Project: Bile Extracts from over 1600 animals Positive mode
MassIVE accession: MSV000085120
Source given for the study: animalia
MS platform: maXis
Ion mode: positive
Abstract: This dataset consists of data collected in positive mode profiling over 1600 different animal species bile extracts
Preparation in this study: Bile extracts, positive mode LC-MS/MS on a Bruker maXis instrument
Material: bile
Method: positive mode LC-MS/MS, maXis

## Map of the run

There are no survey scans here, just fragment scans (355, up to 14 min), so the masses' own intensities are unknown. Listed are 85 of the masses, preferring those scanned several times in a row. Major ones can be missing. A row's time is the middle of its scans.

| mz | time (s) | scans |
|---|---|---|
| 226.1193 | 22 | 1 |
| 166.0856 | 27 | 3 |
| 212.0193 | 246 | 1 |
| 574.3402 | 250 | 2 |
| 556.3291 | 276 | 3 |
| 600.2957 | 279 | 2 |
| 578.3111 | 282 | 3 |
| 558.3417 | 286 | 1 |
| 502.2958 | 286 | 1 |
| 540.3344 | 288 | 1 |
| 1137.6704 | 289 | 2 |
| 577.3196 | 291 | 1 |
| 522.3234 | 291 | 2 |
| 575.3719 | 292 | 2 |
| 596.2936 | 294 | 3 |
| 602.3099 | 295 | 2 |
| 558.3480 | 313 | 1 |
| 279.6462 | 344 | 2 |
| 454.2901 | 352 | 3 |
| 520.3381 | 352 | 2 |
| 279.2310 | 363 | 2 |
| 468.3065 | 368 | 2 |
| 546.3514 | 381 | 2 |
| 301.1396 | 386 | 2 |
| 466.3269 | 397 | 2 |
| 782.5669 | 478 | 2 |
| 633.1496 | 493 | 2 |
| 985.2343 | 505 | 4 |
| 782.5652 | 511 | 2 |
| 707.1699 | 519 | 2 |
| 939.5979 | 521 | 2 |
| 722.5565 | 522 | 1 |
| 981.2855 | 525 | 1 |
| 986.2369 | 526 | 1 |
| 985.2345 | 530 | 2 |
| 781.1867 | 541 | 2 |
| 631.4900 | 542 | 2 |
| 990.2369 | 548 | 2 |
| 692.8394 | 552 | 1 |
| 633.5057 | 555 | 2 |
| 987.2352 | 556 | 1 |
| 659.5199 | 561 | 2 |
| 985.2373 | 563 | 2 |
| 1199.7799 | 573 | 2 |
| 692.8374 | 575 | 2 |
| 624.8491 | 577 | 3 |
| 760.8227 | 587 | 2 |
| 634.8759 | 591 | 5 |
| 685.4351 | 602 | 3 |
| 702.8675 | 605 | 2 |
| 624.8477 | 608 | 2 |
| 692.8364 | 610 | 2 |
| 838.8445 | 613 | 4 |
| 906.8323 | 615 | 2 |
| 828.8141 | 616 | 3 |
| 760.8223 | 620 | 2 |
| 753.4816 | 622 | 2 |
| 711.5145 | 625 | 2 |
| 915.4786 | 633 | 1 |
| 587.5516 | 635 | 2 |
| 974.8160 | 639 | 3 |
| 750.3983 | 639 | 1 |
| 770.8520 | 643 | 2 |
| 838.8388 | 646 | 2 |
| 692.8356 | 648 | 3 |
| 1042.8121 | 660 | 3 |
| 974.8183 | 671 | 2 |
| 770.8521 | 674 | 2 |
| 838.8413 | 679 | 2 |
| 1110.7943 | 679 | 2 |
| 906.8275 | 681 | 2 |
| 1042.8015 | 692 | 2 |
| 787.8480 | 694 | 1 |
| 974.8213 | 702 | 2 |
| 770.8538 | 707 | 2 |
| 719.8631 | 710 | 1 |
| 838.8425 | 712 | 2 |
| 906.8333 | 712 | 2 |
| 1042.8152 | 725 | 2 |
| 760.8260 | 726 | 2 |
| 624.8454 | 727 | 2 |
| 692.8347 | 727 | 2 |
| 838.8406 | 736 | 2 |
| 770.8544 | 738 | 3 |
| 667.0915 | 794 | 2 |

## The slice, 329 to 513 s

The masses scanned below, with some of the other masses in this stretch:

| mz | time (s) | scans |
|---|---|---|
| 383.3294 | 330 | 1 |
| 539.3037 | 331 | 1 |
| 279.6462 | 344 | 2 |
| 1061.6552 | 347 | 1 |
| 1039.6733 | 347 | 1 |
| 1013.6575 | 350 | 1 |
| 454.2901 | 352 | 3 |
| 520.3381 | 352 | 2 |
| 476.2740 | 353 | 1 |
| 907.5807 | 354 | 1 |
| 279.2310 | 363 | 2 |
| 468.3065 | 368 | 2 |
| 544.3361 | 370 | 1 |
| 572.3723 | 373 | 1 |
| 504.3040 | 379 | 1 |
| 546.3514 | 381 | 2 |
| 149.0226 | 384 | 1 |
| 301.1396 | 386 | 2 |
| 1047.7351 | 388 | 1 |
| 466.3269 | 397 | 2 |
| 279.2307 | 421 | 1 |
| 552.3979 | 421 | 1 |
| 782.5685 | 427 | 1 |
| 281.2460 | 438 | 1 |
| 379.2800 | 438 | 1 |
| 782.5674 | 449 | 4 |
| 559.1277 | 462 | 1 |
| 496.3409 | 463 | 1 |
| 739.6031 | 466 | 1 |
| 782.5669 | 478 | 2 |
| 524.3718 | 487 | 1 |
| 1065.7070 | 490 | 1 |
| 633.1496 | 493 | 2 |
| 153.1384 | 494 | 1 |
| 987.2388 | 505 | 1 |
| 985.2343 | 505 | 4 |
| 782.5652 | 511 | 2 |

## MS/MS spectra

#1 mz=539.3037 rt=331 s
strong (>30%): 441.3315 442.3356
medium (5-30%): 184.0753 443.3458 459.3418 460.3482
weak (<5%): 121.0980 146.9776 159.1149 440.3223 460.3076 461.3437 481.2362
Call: Likely formula C27H48O7S ([M+Na]+, ion C27H48NaO7S+). Class: Steroids and steroid derivatives.
Fragment ions:
  m/z 459.3418 C27H48NaO4+
  m/z 443.3458 C27H48NaO3+
  m/z 441.3315 C27H46NaO3+

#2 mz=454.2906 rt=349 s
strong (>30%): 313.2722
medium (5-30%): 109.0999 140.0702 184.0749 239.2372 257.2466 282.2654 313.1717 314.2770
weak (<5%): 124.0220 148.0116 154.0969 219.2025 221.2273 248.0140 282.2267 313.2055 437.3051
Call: The ion is C21H45NO7P+. Class: Glycerophospholipids.
Fragment ions:
  m/z 313.2722 C19H37O3+
  m/z 257.2466 C16H33O2+
  m/z 239.2372 C16H31O+
  m/z 221.2273 C16H29+
  m/z 184.0749 C12H10NO+
  m/z 140.0702 C7H10NO2+
  m/z 109.0999 C8H13+

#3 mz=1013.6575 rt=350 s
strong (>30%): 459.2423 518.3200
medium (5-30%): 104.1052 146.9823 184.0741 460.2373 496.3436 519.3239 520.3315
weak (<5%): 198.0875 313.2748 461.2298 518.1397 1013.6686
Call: The ion is C48H100N2NaO14P2+.
Fragment ions:
  m/z 146.9823 C2H5NaO4P+

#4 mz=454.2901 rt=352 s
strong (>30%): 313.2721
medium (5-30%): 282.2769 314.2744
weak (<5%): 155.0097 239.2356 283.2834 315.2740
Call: Fragments are those of a lysophosphatidylethanolamine. Mass fits LPE 16:0, C21H44NO7P, as [M+H]+.
Fragment ions:
  m/z 313.2721 C19H37O3+
  m/z 282.2769 C18H36NO+
  m/z 155.0097 C3H8O5P+

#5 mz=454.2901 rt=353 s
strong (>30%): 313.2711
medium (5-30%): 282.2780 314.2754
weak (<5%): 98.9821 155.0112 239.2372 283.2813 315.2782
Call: Lipid: LPE 16:0 (C21H44NO7P, [M+H]+).
Fragment ions:
  m/z 313.2711 C19H37O3+
  m/z 282.2780 C18H36NO+

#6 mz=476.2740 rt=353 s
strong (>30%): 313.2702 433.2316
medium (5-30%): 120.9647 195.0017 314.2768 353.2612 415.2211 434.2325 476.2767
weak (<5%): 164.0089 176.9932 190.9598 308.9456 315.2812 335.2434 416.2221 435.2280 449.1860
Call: Appears at about the same time as scan 4, and the two masses fit one molecule, C21H44NO7P, as [M+H]+ there and [M+Na]+ here. C21H44NO7P, [M+Na]+: LPE 16:0 or an isomer (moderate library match). The spectrum gives chain length, not branching or attachment site.
Fragment ions:
  m/z 476.2767 C21H44NNaO7P+ (precursor)
  m/z 433.2316 C19H39NaO7P+
  m/z 415.2211 C19H37NaO6P+
  m/z 313.2702 C19H37O3+
  m/z 195.0017 C3H9NaO6P+

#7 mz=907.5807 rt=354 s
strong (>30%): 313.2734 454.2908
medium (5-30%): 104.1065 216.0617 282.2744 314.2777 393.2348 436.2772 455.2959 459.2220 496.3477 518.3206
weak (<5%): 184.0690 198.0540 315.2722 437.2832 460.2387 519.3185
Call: The ion is C42H89N2O14P2+.
Fragment ions:
  m/z 216.0617 C5H15NO6P+
  m/z 104.1065 C5H14NO+

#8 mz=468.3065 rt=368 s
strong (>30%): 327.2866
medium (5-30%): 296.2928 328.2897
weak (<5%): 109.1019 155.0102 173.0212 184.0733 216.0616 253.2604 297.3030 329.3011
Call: lysophosphatidylethanolamine; LPE 17:0; C22H46NO7P; [M+H]+.
Fragment ions:
  m/z 327.2866 C20H39O3+
  m/z 296.2928 C19H38NO+

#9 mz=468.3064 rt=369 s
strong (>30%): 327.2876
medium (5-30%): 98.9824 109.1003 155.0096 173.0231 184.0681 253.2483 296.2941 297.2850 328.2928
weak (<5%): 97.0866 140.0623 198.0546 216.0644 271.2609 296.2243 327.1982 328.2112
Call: The ion is C22H47NO7P+.
Fragment ions:
  m/z 327.2876 C20H39O3+
  m/z 296.2941 C19H38NO+
  m/z 155.0096 C3H8O5P+
  m/z 109.1003 C8H13+

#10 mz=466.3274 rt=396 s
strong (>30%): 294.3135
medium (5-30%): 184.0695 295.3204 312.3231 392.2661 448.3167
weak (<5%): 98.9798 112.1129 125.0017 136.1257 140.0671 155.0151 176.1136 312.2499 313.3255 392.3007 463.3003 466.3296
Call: Likely formula C23H48NO6P ([M+H]+, ion C23H49NO6P+).
Possible structures for C23H48NO6P [M+H]+ (probability):
  CCCCCCCCC=CCCCCCCCCNCCOP(=O)(O)OCC(O)CO (in silico), p=0.09
  not listed, p=0.91
Fragment ions:
  m/z 466.3296 C23H49NO6P+ (precursor)
  m/z 448.3167 C23H47NO5P+
  m/z 312.3231 C20H42NO+
  m/z 294.3135 C20H40N+

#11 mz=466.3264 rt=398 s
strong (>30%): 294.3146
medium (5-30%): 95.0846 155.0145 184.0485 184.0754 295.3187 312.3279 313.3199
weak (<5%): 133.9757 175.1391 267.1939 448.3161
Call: Likely formula C23H48NO6P ([M+H]+, ion C23H49NO6P+). Class: Glycerophospholipids.
Possible structures for C23H48NO6P [M+H]+ (probability):
  CCCCCCCCC=CCCCCCCCCNCCOP(=O)(O)OCC(O)CO (in silico), p=0.09
  not listed, p=0.91
Fragment ions:
  m/z 448.3161 C23H47NO5P+
  m/z 312.3279 C20H42NO+
  m/z 294.3146 C20H40N+
  m/z 95.0846 C7H11+

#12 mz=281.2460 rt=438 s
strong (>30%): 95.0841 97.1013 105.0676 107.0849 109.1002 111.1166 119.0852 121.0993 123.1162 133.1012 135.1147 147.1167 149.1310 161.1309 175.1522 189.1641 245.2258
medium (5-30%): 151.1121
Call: The ion is C18H33O2+.
Fragment ions:
  m/z 245.2258 C18H29+
  m/z 151.1121 C10H15O+
  m/z 149.1310 C11H17+
  m/z 147.1167 C11H15+
  m/z 133.1012 C10H13+
  m/z 123.1162 C9H15+
  m/z 119.0852 C9H11+
  m/z 111.1166 C8H15+
  m/z 109.1002 C8H13+
  m/z 107.0849 C8H11+
  m/z 97.1013 C7H13+
  m/z 95.0841 C7H11+

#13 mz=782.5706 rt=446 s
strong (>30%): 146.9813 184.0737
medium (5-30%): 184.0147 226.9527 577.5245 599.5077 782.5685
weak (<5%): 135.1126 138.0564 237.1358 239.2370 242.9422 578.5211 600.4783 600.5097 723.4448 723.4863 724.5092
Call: The ion is C42H82NNaO8P+.
Fragment ions:
  m/z 782.5685 C42H82NNaO8P+ (precursor)
  m/z 723.4863 C39H73NaO8P+
  m/z 146.9813 C2H5NaO4P+

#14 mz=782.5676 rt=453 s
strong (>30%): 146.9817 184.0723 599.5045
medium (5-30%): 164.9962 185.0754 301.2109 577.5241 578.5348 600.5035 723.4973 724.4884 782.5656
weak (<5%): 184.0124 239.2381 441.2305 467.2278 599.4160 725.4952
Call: The ion is C42H82NNaO8P+. Class: Glycerophospholipids.
Fragment ions:
  m/z 782.5656 C42H82NNaO8P+ (precursor)
  m/z 724.4884 C38H72NNaO8P+
  m/z 723.4973 C39H73NaO8P+
  m/z 301.2109 C18H30NaO2+
  m/z 239.2381 C16H31O+
  m/z 146.9817 C2H5NaO4P+

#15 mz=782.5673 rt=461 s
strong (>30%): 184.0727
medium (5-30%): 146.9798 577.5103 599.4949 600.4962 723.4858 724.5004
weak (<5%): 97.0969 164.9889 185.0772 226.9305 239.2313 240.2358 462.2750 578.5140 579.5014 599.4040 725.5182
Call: The ion is C42H82NNaO8P+. Class: Glycerophospholipids.
Fragment ions:
  m/z 723.4858 C39H73NaO8P+
  m/z 600.4962 C36H67NNaO4+

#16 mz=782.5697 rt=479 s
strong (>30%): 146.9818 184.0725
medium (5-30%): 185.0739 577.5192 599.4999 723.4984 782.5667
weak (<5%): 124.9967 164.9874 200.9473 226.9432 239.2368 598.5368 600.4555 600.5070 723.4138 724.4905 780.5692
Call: The ion is C42H82NNaO8P+. Class: Glycerophospholipids.
Fragment ions:
  m/z 782.5667 C42H82NNaO8P+ (precursor)
  m/z 724.4905 C38H72NNaO8P+
  m/z 723.4984 C39H73NaO8P+
  m/z 146.9818 C2H5NaO4P+

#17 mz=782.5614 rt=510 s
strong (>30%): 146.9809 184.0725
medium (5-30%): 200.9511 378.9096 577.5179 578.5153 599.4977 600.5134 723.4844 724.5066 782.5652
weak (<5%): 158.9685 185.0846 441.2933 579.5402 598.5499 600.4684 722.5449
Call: The ion is C42H82NNaO8P+. Class: Glycerophospholipids.
Fragment ions:
  m/z 782.5652 C42H82NNaO8P+ (precursor)
  m/z 441.2933 C21H46O7P+
  m/z 146.9809 C2H5NaO4P+

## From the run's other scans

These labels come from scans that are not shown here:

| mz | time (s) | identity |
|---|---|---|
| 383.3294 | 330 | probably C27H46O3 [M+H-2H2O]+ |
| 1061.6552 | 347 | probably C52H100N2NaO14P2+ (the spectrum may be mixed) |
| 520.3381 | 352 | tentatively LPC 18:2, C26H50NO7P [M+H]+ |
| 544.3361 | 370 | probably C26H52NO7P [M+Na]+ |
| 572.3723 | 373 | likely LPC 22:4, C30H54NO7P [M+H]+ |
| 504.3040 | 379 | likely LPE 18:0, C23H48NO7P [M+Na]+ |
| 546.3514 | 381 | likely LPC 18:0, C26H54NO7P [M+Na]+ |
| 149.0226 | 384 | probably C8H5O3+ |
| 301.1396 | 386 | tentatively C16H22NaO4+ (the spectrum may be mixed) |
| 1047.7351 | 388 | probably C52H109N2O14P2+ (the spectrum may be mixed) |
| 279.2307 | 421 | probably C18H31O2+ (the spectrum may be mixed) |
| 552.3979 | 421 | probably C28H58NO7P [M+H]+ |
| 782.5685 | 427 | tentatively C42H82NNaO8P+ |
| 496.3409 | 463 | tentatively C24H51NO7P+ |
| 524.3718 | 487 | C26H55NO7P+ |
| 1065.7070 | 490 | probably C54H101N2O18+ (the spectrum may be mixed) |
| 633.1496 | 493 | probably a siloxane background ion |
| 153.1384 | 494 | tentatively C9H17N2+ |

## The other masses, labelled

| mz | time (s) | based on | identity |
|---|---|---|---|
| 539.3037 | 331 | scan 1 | probably C27H48O7S [M+Na]+ |
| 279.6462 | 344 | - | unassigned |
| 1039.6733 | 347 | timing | probably [2M+H]+ of the molecule that gives 520.3381 (tentatively LPC 18:2) |
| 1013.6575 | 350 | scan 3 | C48H100N2NaO14P2+ |
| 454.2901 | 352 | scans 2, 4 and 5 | LPE 16:0, C21H44NO7P [M+H]+ |
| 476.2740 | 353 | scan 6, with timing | probably [M+Na]+ of the molecule that gives 454.2901 (LPE 16:0) |
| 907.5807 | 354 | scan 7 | C42H89N2O14P2+ |
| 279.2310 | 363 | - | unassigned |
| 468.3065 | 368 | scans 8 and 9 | LPE 17:0, C22H46NO7P [M+H]+ |
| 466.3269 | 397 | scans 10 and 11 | probably C23H48NO6P [M+H]+ |
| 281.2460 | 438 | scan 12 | C18H33O2+ |
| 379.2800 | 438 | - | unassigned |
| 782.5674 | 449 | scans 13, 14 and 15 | C42H82NNaO8P+ |
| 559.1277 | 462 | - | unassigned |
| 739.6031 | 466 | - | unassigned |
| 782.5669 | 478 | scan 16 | C42H82NNaO8P+ |
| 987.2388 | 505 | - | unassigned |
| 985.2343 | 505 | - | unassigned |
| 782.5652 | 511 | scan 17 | C42H82NNaO8P+ |

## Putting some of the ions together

- At 352 s, 2 masses probably come from one molecule, LPE 16:0 (C21H44NO7P): 454.2901 [M+H]+ and 476.2740 [M+Na]+.
- At 352 s, 2 masses probably come from one molecule, tentatively LPC 18:2 (C26H50NO7P): 520.3381 [M+H]+ and 1039.6733 [2M+H]+.